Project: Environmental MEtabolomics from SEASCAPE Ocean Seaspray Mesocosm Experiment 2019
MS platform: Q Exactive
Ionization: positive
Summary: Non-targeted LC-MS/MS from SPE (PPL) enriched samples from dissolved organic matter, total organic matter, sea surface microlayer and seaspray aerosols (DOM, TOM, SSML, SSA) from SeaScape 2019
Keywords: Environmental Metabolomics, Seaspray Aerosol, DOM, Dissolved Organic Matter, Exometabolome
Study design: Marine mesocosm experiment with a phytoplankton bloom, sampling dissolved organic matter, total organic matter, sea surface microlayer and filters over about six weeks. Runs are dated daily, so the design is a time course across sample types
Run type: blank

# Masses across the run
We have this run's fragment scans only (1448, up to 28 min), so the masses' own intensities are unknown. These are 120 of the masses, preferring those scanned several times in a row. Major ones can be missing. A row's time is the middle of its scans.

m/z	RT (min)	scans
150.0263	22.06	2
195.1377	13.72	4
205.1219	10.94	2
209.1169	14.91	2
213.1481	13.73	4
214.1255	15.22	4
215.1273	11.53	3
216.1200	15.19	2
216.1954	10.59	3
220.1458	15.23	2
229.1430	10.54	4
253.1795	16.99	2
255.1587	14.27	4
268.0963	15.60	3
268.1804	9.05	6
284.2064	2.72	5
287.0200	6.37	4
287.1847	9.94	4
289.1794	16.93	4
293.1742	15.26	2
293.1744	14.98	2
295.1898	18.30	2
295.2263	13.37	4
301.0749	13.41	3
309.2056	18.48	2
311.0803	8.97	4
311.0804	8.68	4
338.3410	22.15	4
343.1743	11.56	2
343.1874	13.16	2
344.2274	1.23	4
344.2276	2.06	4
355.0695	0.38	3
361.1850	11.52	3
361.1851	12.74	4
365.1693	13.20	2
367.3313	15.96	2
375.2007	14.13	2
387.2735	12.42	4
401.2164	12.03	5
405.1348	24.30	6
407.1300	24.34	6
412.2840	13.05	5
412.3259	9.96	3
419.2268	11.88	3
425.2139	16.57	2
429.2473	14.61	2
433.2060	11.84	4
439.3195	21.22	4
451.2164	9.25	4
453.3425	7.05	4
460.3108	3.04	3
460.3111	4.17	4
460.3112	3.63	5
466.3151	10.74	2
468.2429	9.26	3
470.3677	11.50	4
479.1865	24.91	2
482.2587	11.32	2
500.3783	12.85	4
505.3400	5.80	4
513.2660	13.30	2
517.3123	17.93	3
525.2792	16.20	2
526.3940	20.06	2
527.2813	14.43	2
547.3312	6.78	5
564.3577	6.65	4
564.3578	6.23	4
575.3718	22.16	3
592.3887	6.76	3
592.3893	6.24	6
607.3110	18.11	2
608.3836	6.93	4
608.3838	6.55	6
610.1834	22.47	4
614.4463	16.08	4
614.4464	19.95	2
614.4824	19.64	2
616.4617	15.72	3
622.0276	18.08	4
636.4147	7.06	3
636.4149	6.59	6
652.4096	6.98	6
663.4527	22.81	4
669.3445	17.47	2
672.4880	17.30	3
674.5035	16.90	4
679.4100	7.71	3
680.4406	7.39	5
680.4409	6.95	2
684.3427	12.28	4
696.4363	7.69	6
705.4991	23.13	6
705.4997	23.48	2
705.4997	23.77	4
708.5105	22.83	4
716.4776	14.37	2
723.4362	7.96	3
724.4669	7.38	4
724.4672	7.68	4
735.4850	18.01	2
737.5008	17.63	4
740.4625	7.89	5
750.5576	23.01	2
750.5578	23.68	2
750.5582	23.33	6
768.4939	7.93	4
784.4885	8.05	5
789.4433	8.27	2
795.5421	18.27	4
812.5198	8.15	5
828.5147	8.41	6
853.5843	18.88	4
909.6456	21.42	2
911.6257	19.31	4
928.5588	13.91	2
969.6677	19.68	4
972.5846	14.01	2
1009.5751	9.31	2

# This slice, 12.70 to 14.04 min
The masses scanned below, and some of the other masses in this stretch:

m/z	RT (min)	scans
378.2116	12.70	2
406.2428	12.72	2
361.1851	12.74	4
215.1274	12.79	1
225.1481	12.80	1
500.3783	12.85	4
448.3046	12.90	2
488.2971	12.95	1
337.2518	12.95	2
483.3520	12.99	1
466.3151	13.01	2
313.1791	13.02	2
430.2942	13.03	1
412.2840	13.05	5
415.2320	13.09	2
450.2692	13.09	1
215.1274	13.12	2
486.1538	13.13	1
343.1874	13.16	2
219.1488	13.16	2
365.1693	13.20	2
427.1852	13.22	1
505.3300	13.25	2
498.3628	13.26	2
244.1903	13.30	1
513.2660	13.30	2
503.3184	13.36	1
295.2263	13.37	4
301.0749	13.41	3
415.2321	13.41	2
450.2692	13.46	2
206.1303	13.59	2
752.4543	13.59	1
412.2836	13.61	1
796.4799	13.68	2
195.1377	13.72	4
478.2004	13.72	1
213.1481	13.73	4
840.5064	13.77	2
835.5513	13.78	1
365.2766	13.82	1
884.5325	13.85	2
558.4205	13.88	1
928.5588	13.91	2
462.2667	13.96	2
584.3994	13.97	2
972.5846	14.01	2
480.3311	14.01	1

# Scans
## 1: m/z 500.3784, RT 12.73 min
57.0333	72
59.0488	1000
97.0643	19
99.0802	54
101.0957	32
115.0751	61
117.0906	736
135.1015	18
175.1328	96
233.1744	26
Likely PPG (8), CC(O)COC(C)COC(C)COC(C)COC(C)COC(C)COC(C)COC(C)CO (C24H50O9, [M+NH4]+). Estimated probability 0.72.
Ranked candidates for C24H50O9 [M+NH4]+:
- PPG (8), CC(O)COC(C)COC(C)COC(C)COC(C)COC(C)COC(C)COC(C)CO 0.72
- CC(O)COC(C)COC(C)COC(C)COCC(C)OCC(C)OCC(C)OCC(C)O 0.06
- not listed 0.22
Peak formulas, by exact mass:
- 175.1328 = C9H19O3+
- 117.0906 = C6H13O2+
- 115.0751 = C6H11O2+
- 99.0802 = C6H11O+
- 59.0488 = C3H7O+
- 57.0333 = C3H5O+

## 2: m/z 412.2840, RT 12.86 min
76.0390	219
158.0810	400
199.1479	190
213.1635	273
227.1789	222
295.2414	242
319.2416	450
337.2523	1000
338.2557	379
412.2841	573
Likely formula C26H41NO5 ([M+H-2H2O]+, ion C26H38NO3+). Estimated probability 0.89.
Peak formulas, by exact mass:
- 412.2841 = precursor
- 337.2523 = C24H33O+ (C2H5NO2 lost)
- 319.2416 = C24H31+ (C2H7NO3 lost)
- 295.2414 = C22H31+ (C4H7NO3 lost)
- 227.1789 = C17H23+ (C9H15NO3 lost)
- 213.1635 = C16H21+ (C10H17NO3 lost)
- 199.1479 = C15H19+
- 158.0810 = C7H12NO3+
- 76.0390 = C2H6NO2+

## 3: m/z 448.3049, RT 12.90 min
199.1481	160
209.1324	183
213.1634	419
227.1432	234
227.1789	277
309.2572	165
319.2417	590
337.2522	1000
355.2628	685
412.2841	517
glycocholic acid, C26H43NO6, [M+H-H2O]+, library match (level 2). SMILES CC(CCC(=O)NCC(=O)O)C1CCC2C3C(O)CC4CC(O)CCC4(C)C3CC(O)C12C Regioisomers cannot be ruled out by MS2.
Peak formulas, by exact mass:
- 412.2841 = C26H38NO3+ (2 H2O lost)
- 355.2628 = C24H35O2+ (C2H7NO3 lost)
- 337.2522 = C24H33O+
- 319.2417 = C24H31+
- 309.2572 = C23H33+ (C3H9NO5 lost)
- 227.1789 = C17H23+
- 227.1432 = C16H19O+
- 213.1634 = C16H21+
- 209.1324 = C16H17+
- 199.1481 = C15H19+

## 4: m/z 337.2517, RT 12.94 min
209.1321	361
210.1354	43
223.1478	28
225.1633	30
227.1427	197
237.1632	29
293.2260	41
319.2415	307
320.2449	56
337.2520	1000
Ion formula probably C24H33O+. Estimated probability 0.84.
Peak formulas, by exact mass:
- 337.2520 = precursor
- 319.2415 = C24H31+ (H2O lost)
- 293.2260 = C22H29+ (C2H4O lost)
- 237.1632 = C18H21+ (C6H12O lost)
- 227.1427 = C16H19O+ (C8H14 lost)
- 225.1633 = C17H21+ (C7H12O lost)
- 223.1478 = C17H19+ (C7H14O lost)
- 209.1321 = C16H17+ (C8H16O lost)

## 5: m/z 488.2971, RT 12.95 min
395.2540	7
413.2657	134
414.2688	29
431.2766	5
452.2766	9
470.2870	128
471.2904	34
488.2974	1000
Likely glycocholic acid, CC(CCC(=O)NCC(=O)O)C1CCC2C3C(O)CC4CC(O)CCC4(C)C3CC(O)C12C or a close isomer (C26H43NO6, [M+Na]+). Estimated probability 0.81.
Ranked candidates for C26H43NO6 [M+Na]+:
- glycocholic acid, CC(CCC(=O)NCC(=O)O)C1CCC2C3C(O)CC4CC(O)CCC4(C)C3CC(O)C12C 0.39
- CC(CCC(=O)NCC(=O)O)C1CCC2C3CC(O)C4CC(O)CCC4(C)C3CC(O)C12C 0.11
- CC(CCC(=O)NCC(=O)O)C1CCC2C3(O)CCC4CC(O)CCC4(C)C3CC(O)C12C 0.05
- not listed 0.45
Peak formulas, by exact mass:
- 488.2974 = precursor
- 470.2870 = C26H41NNaO5+ (H2O lost)
- 413.2657 = C24H38NaO4+ (C2H5NO2 lost)
- 395.2540 = C24H36NaO3+ (C2H7NO3 lost)

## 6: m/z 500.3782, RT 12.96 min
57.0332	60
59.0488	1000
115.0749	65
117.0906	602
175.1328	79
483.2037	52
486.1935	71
Likely PPG (8), CC(O)COC(C)COC(C)COC(C)COC(C)COC(C)COC(C)COC(C)CO (C24H50O9, [M+NH4]+). Estimated probability 0.72.
Ranked candidates for C24H50O9 [M+NH4]+:
- PPG (8), CC(O)COC(C)COC(C)COC(C)COC(C)COC(C)COC(C)COC(C)CO 0.72
- CC(O)COC(C)COC(C)COC(C)COCC(C)OCC(C)OCC(C)OCC(C)O 0.06
- not listed 0.22
Peak formulas, by exact mass:
- 175.1328 = C9H19O3+
- 117.0906 = C6H13O2+
- 115.0749 = C6H11O2+
- 59.0488 = C3H7O+
- 57.0332 = C3H5O+

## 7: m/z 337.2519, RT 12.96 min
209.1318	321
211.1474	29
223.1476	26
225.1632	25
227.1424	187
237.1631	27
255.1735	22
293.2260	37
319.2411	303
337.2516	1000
Ion formula probably C24H33O+. Estimated probability 0.84.
Peak formulas, by exact mass:
- 337.2516 = precursor
- 319.2411 = C24H31+ (H2O lost)
- 293.2260 = C22H29+ (C2H4O lost)
- 255.1735 = C18H23O+ (C6H10 lost)
- 237.1631 = C18H21+ (C6H12O lost)
- 227.1424 = C16H19O+ (C8H14 lost)
- 225.1632 = C17H21+ (C7H12O lost)
- 223.1476 = C17H19+ (C7H14O lost)
- 211.1474 = C16H19+ (C8H14O lost)
- 209.1318 = C16H17+ (C8H16O lost)

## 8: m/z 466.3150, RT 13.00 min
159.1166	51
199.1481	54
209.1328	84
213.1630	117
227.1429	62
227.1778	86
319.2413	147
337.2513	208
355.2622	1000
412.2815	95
Comes out with scan 5, and the two masses fit one molecule, C26H43NO6, as [M+Na]+ there and [M+H]+ here. Without that clue: C26H43NO6, [M+H]+: CC(CCC(=O)O)C1CCC2C3C(O)CC4CC(NCC(=O)O)CCC4(C)C3CC(O)C12C or an isomer (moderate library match).
Peak formulas, by exact mass:
- 355.2622 = C24H35O2+
- 337.2513 = C24H33O+
- 319.2413 = C24H31+
- 227.1429 = C16H19O+
- 213.1630 = C16H21+
- 209.1328 = C16H17+
- 199.1481 = C15H19+
- 159.1166 = C12H15+

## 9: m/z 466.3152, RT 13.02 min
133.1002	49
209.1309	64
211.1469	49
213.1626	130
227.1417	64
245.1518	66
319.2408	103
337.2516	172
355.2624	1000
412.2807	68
Appears at about the same time as scan 5, and together they fit one molecule, C26H43NO6, as [M+Na]+ there and [M+H]+ here. The ion is then C26H44NO6+.
Peak formulas, by exact mass:
- 355.2624 = C24H35O2+
- 337.2516 = C24H33O+
- 319.2408 = C24H31+
- 227.1417 = C16H19O+
- 213.1626 = C16H21+
- 211.1469 = C16H19+
- 133.1002 = C10H13+

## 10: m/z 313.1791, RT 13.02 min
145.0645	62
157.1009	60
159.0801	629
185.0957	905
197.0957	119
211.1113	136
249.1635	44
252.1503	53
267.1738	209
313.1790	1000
Composition C20H25O3+; not identified further. Estimated probability 1.00.
Peak formulas, by exact mass:
- 313.1790 = precursor
- 267.1738 = C19H23O+ (CH2O2 lost)
- 249.1635 = C19H21+ (CH2O2 + H2O lost)
- 211.1113 = C15H15O+ (C5H10O2 lost)
- 197.0957 = C14H13O+ (C6H12O2 lost)
- 185.0957 = C13H13O+ (C7H12O2 lost)
- 159.0801 = C11H11O+ (C9H14O2 lost)
- 157.1009 = C12H13+ (C8H12O3 lost)
- 145.0645 = C10H9O+ (C10H16O2 lost)

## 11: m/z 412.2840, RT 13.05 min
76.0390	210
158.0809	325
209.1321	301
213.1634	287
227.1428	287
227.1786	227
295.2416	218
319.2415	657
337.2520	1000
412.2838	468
Composition C26H38NO3+; not identified further. Estimated probability 0.99. Class: Steroids and steroid derivatives.
Peak formulas, by exact mass:
- 412.2838 = precursor
- 337.2520 = C24H33O+ (C2H5NO2 lost)
- 319.2415 = C24H31+ (C2H7NO3 lost)
- 295.2416 = C22H31+ (C4H7NO3 lost)
- 227.1786 = C17H23+ (C9H15NO3 lost)
- 227.1428 = C16H19O+ (C10H19NO2 lost)
- 213.1634 = C16H21+ (C10H17NO3 lost)
- 209.1321 = C16H17+
- 158.0809 = C7H12NO3+
- 76.0390 = C2H6NO2+

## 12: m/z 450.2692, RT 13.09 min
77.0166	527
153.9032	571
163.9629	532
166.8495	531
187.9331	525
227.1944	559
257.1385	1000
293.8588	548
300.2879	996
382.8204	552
Ion formula probably C21H40NO9+. Another ion of the same compound would help confirm this.

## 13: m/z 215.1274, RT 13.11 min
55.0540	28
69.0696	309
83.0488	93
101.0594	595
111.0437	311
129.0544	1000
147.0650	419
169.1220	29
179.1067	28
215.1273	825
Composition C11H19O4+; not identified further. Estimated probability 1.00.
Peak formulas, by exact mass:
- 215.1273 = precursor
- 147.0650 = C6H11O4+ (C5H8 lost)
- 129.0544 = C6H9O3+ (C5H10O lost)
- 111.0437 = C6H7O2+ (C5H12O2 lost)
- 101.0594 = C5H9O2+ (C6H10O2 lost)
- 83.0488 = C5H7O+ (C6H12O3 lost)
- 69.0696 = C5H9+ (C6H10O4 lost)

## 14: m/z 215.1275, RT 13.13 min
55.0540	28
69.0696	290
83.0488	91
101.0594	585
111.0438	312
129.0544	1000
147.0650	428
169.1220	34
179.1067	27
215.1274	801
Composition C11H19O4+; not identified further. Estimated probability 1.00.
Peak formulas, by exact mass:
- 215.1274 = precursor
- 147.0650 = C6H11O4+ (C5H8 lost)
- 129.0544 = C6H9O3+ (C5H10O lost)
- 111.0438 = C6H7O2+ (C5H12O2 lost)
- 101.0594 = C5H9O2+ (C6H10O2 lost)
- 83.0488 = C5H7O+ (C6H12O3 lost)
- 69.0696 = C5H9+ (C6H10O4 lost)

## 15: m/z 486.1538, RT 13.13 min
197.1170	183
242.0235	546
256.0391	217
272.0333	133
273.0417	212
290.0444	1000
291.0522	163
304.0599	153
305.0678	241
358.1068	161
Formula only (level 4): C28H23NO7, [M+H]+.
Peak formulas, by exact mass:
- 358.1068 = C22H16NO4+ (C6H8O3 lost)
- 305.0678 = C18H11NO4+•
- 304.0599 = C18H10NO4+ (C10H14O3 lost)
- 291.0522 = C17H9NO4+•

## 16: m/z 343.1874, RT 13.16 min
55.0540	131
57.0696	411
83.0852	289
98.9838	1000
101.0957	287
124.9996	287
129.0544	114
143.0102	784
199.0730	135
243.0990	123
Likely formula C14H31O7P ([M+H]+, ion C14H32O7P+). Estimated probability 0.97.
Peak formulas, by exact mass:
- 243.0990 = C8H20O6P+ (C6H12O lost)
- 199.0730 = C6H16O5P+ (C8H16O2 lost)
- 143.0102 = C2H8O5P+
- 129.0544 = C6H9O3+
- 124.9996 = C2H6O4P+
- 101.0957 = C6H13O+
- 98.9838 = H4O4P+
- 83.0852 = C6H11+
- 57.0696 = C4H9+
- 55.0540 = C4H7+

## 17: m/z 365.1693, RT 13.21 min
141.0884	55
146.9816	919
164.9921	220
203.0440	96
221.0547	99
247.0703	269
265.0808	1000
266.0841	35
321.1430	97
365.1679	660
Comes out with scan 16, and the two masses fit one molecule, C14H31O7P, as [M+H]+ there and [M+Na]+ here. Likely bis(2-butoxyethyl) 2-hydroxyethyl phosphate, CCCCOCCOP(=O)(OCCO)OCCOCCCC (C14H31O7P, [M+Na]+). Estimated probability 0.74.
Ranked candidates for C14H31O7P [M+Na]+:
- bis(2-butoxyethyl) 2-hydroxyethyl phosphate, CCCCOCCOP(=O)(OCCO)OCCOCCCC 0.74
- not listed 0.26
Peak formulas, by exact mass:
- 365.1679 = precursor
- 321.1430 = C12H27NaO6P+ (C2H4O lost)
- 265.0808 = C8H19NaO6P+ (C6H12O lost)
- 247.0703 = C8H17NaO5P+ (C6H14O2 lost)
- 221.0547 = C6H15NaO5P+ (C8H16O2 lost)
- 203.0440 = C6H13NaO4P+ (C8H18O3 lost)
- 164.9921 = C2H7NaO5P+
- 146.9816 = C2H5NaO4P+
- 141.0884 = C6H14NaO2+

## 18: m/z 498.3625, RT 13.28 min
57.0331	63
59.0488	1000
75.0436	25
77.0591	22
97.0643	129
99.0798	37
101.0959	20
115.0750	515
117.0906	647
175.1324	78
Likely formula C24H48O9 ([M+NH4]+, ion C24H52NO9+). Estimated probability 0.88.
Peak formulas, by exact mass:
- 175.1324 = C9H19O3+
- 117.0906 = C6H13O2+
- 115.0750 = C6H11O2+
- 97.0643 = C6H9O+
- 59.0488 = C3H7O+
- 57.0331 = C3H5O+

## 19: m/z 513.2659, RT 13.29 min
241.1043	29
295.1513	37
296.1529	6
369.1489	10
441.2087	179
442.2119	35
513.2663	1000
Likely formula C24H42O10 ([M+Na]+, ion C24H42NaO10+). Estimated probability 0.98.
Ranked candidates for C24H42O10 [M+Na]+:
- O=C(CCCCC(=O)OCCCCOC(=O)CCCCC(=O)OCCCCO)OCCCCO 0.14
- not listed 0.86
Peak formulas, by exact mass:
- 513.2663 = precursor
- 441.2087 = C20H34NaO9+ (C4H8O lost)
- 295.1513 = C14H24NaO5+
- 241.1043 = C10H18NaO5+

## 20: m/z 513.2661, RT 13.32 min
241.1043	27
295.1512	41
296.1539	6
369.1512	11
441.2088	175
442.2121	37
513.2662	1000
Likely formula C24H42O10 ([M+Na]+, ion C24H42NaO10+). Estimated probability 0.98.
Ranked candidates for C24H42O10 [M+Na]+:
- O=C(CCCCC(=O)OCCCCOC(=O)CCCCC(=O)OCCCCO)OCCCCO 0.14
- not listed 0.86
Peak formulas, by exact mass:
- 513.2662 = precursor
- 441.2088 = C20H34NaO9+ (C4H8O lost)
- 369.1512 = C16H26NaO8+ (C8H16O2 lost)
- 295.1512 = C14H24NaO5+
- 241.1043 = C10H18NaO5+

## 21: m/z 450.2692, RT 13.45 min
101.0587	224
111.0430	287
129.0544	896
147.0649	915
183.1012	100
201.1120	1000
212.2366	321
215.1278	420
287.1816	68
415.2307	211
Composition C21H40NO9+; not identified further. Estimated probability 0.98.
Peak formulas, by exact mass:
- 415.2307 = C21H35O8+ (H2O + NH3 lost)
- 215.1278 = C11H19O4+
- 212.2366 = C14H30N+
- 201.1120 = C10H17O4+
- 183.1012 = C10H15O3+
- 147.0649 = C6H11O4+
- 129.0544 = C6H9O3+
- 111.0430 = C6H7O2+
- 101.0587 = C5H9O2+

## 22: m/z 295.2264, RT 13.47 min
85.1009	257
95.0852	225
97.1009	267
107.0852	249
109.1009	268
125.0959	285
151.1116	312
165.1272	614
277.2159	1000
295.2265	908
Likely formula C18H30O3 ([M+H]+, ion C18H31O3+). Estimated probability 0.84.
Peak formulas, by exact mass:
- 295.2265 = precursor
- 277.2159 = C18H29O2+ (H2O lost)
- 165.1272 = C11H17O+ (C7H14O2 lost)
- 151.1116 = C10H15O+ (C8H16O2 lost)
- 125.0959 = C8H13O+ (C10H18O2 lost)
- 109.1009 = C8H13+ (C10H18O3 lost)
- 107.0852 = C8H11+ (C10H20O3 lost)
- 97.1009 = C7H13+ (C11H18O3 lost)
- 95.0852 = C7H11+
- 85.1009 = C6H13+

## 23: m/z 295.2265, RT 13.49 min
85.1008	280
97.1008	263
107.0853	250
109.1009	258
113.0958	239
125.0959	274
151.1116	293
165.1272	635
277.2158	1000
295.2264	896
Composition C18H31O3+; not identified further. Estimated probability 1.00.
Ranked candidates for C18H30O3 [M+H]+:
- 8-(5-hexylfuran-2-yl)octanoic acid, CCCCCCc1ccc(CCCCCCCC(=O)O)o1 0.23
- not listed 0.77
Peak formulas, by exact mass:
- 295.2264 = precursor
- 277.2158 = C18H29O2+ (H2O lost)
- 165.1272 = C11H17O+ (C7H14O2 lost)
- 151.1116 = C10H15O+ (C8H16O2 lost)
- 125.0959 = C8H13O+ (C10H18O2 lost)
- 113.0958 = C7H13O+ (C11H18O2 lost)
- 109.1009 = C8H13+ (C10H18O3 lost)
- 107.0853 = C8H11+ (C10H20O3 lost)
- 97.1008 = C7H13+ (C11H18O3 lost)
- 85.1008 = C6H13+

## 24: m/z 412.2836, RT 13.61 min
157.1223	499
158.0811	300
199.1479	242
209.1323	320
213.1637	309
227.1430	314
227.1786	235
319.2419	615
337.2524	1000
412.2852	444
Composition C26H38NO3+; not identified further. Estimated probability 0.99.
Peak formulas, by exact mass:
- 412.2852 = precursor
- 337.2524 = C24H33O+ (C2H5NO2 lost)
- 319.2419 = C24H31+ (C2H7NO3 lost)
- 227.1786 = C17H23+ (C9H15NO3 lost)
- 227.1430 = C16H19O+ (C10H19NO2 lost)
- 213.1637 = C16H21+ (C10H17NO3 lost)
- 209.1323 = C16H17+
- 199.1479 = C15H19+
- 158.0811 = C7H12NO3+
- 157.1223 = C9H17O2+

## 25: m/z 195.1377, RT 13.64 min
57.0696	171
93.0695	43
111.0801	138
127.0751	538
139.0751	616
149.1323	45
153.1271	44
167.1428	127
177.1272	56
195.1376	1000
Composition C12H19O2+; not identified further. Estimated probability 1.00.
Peak formulas, by exact mass:
- 195.1376 = precursor
- 177.1272 = C12H17O+ (H2O lost)
- 167.1428 = C11H19O+ (CO lost)
- 153.1271 = C10H17O+ (C2H2O lost)
- 149.1323 = C11H17+ (CH2O2 lost)
- 139.0751 = C8H11O2+ (C4H8 lost)
- 127.0751 = C7H11O2+ (C5H8 lost)
- 111.0801 = C7H11O+ (C5H8O lost)
- 93.0695 = C7H9+ (C5H10O2 lost)
- 57.0696 = C4H9+ (C8H10O2 lost)

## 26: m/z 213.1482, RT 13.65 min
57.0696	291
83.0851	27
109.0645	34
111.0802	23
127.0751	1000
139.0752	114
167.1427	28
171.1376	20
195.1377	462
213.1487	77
Composition C12H21O3+; not identified further. Estimated probability 1.00.
Peak formulas, by exact mass:
- 213.1487 = precursor
- 195.1377 = C12H19O2+ (H2O lost)
- 139.0752 = C8H11O2+ (C4H10O lost)
- 127.0751 = C7H11O2+ (C5H10O lost)
- 57.0696 = C4H9+ (C8H12O3 lost)

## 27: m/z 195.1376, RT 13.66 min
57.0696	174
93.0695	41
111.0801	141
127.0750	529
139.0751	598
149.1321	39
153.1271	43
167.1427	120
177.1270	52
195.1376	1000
Composition C12H19O2+; not identified further. Estimated probability 1.00.
Peak formulas, by exact mass:
- 195.1376 = precursor
- 177.1270 = C12H17O+ (H2O lost)
- 167.1427 = C11H19O+ (CO lost)
- 153.1271 = C10H17O+ (C2H2O lost)
- 149.1321 = C11H17+ (CH2O2 lost)
- 139.0751 = C8H11O2+ (C4H8 lost)
- 127.0750 = C7H11O2+ (C5H8 lost)
- 111.0801 = C7H11O+ (C5H8O lost)
- 93.0695 = C7H9+ (C5H10O2 lost)
- 57.0696 = C4H9+ (C8H10O2 lost)

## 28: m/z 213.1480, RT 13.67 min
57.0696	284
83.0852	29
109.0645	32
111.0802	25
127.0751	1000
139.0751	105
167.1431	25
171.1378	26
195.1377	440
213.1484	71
Composition C12H21O3+; not identified further. Estimated probability 1.00.
Peak formulas, by exact mass:
- 213.1484 = precursor
- 195.1377 = C12H19O2+ (H2O lost)
- 139.0751 = C8H11O2+ (C4H10O lost)
- 127.0751 = C7H11O2+ (C5H10O lost)
- 57.0696 = C4H9+ (C8H12O3 lost)

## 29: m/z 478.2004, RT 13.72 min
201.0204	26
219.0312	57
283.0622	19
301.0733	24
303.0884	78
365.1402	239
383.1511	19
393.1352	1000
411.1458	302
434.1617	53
Ranked ion formulas (unconfirmed): C31H28NO4+ 0.75; C23H32N3O6S+ 0.09. The first would be C31H27NO4 as [M+H]+. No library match.

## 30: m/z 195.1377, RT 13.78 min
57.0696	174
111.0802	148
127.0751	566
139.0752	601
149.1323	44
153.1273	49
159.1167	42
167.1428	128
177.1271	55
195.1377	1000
Composition C12H19O2+; not identified further. Estimated probability 1.00.
Peak formulas, by exact mass:
- 195.1377 = precursor
- 177.1271 = C12H17O+ (H2O lost)
- 167.1428 = C11H19O+ (CO lost)
- 159.1167 = C12H15+ (2 H2O lost)
- 153.1273 = C10H17O+ (C2H2O lost)
- 149.1323 = C11H17+ (CH2O2 lost)
- 139.0752 = C8H11O2+ (C4H8 lost)
- 127.0751 = C7H11O2+ (C5H8 lost)
- 111.0802 = C7H11O+ (C5H8O lost)
- 57.0696 = C4H9+ (C8H10O2 lost)

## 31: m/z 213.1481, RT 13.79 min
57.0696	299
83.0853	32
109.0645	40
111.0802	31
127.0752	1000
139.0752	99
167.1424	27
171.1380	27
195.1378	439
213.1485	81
Composition C12H21O3+; not identified further. Estimated probability 1.00.
Peak formulas, by exact mass:
- 213.1485 = precursor
- 195.1378 = C12H19O2+ (H2O lost)
- 139.0752 = C8H11O2+ (C4H10O lost)
- 127.0752 = C7H11O2+ (C5H10O lost)
- 109.0645 = C7H9O+ (C5H12O2 lost)
- 57.0696 = C4H9+ (C8H12O3 lost)

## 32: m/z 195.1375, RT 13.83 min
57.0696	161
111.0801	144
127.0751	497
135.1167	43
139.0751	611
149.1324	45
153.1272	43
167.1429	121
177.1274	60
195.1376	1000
Composition C12H19O2+; not identified further. Estimated probability 1.00.
Peak formulas, by exact mass:
- 195.1376 = precursor
- 177.1274 = C12H17O+ (H2O lost)
- 167.1429 = C11H19O+ (CO lost)
- 153.1272 = C10H17O+ (C2H2O lost)
- 149.1324 = C11H17+ (CH2O2 lost)
- 139.0751 = C8H11O2+ (C4H8 lost)
- 135.1167 = C10H15+ (C2H4O2 lost)
- 127.0751 = C7H11O2+ (C5H8 lost)
- 111.0801 = C7H11O+ (C5H8O lost)
- 57.0696 = C4H9+ (C8H10O2 lost)

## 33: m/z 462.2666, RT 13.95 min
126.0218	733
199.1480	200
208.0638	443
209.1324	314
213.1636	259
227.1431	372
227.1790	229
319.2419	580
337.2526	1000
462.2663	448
Ion formula probably C26H40NO4S+. Estimated probability 0.64.
Peak formulas, by exact mass:
- 462.2663 = precursor
- 337.2526 = C24H33O+ (C2H7NO3S lost)
- 319.2419 = C24H31+
- 227.1790 = C17H23+
- 227.1431 = C16H19O+
- 213.1636 = C16H21+
- 209.1324 = C16H17+
- 208.0638 = C7H14NO4S+
- 199.1480 = C15H19+
- 126.0218 = C2H8NO3S+

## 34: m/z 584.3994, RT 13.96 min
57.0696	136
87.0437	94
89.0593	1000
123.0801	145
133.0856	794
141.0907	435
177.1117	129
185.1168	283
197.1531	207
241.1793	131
Likely formula C28H54O11 ([M+NH4]+, ion C28H58NO11+). Estimated probability 0.96.
Peak formulas, by exact mass:
- 241.1793 = C14H25O3+
- 197.1531 = C12H21O2+
- 185.1168 = C10H17O3+
- 177.1117 = C8H17O4+
- 141.0907 = C8H13O2+
- 133.0856 = C6H13O3+
- 123.0801 = C8H11O+
- 89.0593 = C4H9O2+
- 87.0437 = C4H7O2+
- 57.0696 = C4H9+

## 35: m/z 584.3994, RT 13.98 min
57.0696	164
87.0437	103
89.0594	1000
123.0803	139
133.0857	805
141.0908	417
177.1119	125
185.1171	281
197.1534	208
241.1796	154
Likely formula C28H54O11 ([M+NH4]+, ion C28H58NO11+). Estimated probability 0.96.
Peak formulas, by exact mass:
- 241.1796 = C14H25O3+
- 197.1534 = C12H21O2+
- 185.1171 = C10H17O3+
- 177.1119 = C8H17O4+
- 141.0908 = C8H13O2+
- 133.0857 = C6H13O3+
- 123.0803 = C8H11O+
- 89.0594 = C4H9O2+
- 87.0437 = C4H7O2+
- 57.0696 = C4H9+

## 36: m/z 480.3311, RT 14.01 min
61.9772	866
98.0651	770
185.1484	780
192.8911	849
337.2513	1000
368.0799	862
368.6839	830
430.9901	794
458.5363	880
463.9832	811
Ion formula probably C27H46NO6+. Much of the strong signal is not assigned to this ion.

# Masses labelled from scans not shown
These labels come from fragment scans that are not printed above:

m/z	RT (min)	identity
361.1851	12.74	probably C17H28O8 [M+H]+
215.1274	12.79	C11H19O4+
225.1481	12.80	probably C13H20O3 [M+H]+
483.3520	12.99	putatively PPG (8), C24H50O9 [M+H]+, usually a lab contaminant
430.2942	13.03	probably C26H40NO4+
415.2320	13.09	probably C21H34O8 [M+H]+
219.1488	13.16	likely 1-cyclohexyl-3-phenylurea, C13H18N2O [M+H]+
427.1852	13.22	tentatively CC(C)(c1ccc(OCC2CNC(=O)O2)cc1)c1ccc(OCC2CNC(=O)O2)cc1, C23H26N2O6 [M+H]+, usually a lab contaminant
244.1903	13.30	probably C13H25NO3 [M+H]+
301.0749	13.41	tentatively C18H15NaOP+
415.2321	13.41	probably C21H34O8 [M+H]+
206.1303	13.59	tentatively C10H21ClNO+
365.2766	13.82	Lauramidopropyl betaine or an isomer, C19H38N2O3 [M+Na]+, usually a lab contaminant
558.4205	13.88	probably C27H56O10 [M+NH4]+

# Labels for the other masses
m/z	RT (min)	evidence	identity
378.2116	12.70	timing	probably [M+NH4]+ of the molecule that gives 361.1851 (C17H28O8)
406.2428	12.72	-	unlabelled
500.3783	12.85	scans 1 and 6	likely PPG (8), C24H50O9 [M+NH4]+, usually a lab contaminant
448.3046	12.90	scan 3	putatively glycocholic acid, C26H43NO6 [M+H-H2O]+
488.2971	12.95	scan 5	likely glycocholic acid or an isomer, C26H43NO6 [M+Na]+
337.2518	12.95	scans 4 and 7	tentatively C24H33O+
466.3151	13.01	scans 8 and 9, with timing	tentatively CC(CCC(=O)O)C1CCC2C3C(O)CC4CC(NCC(=O)O)CCC4(C)C3CC(O)C12C or an isomer, C26H43NO6 [M+H]+, though it may just be [M+H]+ of the molecule that gives 488.2971 (likely glycocholic acid or an isomer)
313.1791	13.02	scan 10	C20H25O3+
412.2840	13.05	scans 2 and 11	probably C26H41NO5 [M+H-2H2O]+
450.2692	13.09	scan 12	tentatively C21H40NO9+
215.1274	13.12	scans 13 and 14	C11H19O4+
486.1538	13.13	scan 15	probably C28H23NO7 [M+H]+
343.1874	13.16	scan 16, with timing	probably [M+H]+ of the molecule that gives 365.1693 (likely bis(2-butoxyethyl) 2-hydroxyethyl phosphate), usually a lab contaminant
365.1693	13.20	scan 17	likely bis(2-butoxyethyl) 2-hydroxyethyl phosphate, C14H31O7P [M+Na]+, usually a lab contaminant
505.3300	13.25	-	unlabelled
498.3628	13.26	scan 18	probably C24H48O9 [M+NH4]+
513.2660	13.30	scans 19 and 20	probably C24H42O10 [M+Na]+
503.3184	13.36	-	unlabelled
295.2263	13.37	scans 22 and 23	probably C18H30O3 [M+H]+
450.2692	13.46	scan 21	C21H40NO9+
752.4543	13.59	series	probably a PEG-type polymer or detergent, in a series with steps of C2H4O
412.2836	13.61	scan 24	C26H38NO3+
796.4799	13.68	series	probably a PEG-type polymer or detergent, in a series with steps of C2H4O
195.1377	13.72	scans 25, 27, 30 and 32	C12H19O2+
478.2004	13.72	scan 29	unlabelled
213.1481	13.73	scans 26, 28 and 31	C12H21O3+
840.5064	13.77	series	probably a PEG-type polymer or detergent, in a series with steps of C2H4O
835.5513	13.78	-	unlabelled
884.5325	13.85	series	probably a PEG-type polymer or detergent, in a series with steps of C2H4O
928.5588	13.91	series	probably a PEG-type polymer or detergent, in a series with steps of C2H4O
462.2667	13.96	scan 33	tentatively C26H40NO4S+
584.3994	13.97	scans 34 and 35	probably C28H54O11 [M+NH4]+
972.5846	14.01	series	probably a PEG-type polymer or detergent, in a series with steps of C2H4O
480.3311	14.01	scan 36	tentatively C27H46NO6+ (the spectrum may be mixed)

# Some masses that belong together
- At 12.74 min, 2 masses probably come from one molecule, C17H28O8: 361.1851 [M+H]+ and 378.2116 [M+NH4]+.
- At 13.20 min, 2 masses probably come from one molecule, likely bis(2-butoxyethyl) 2-hydroxyethyl phosphate (C14H31O7P), usually a lab contaminant: 365.1693 [M+Na]+ and 343.1874 [M+H]+.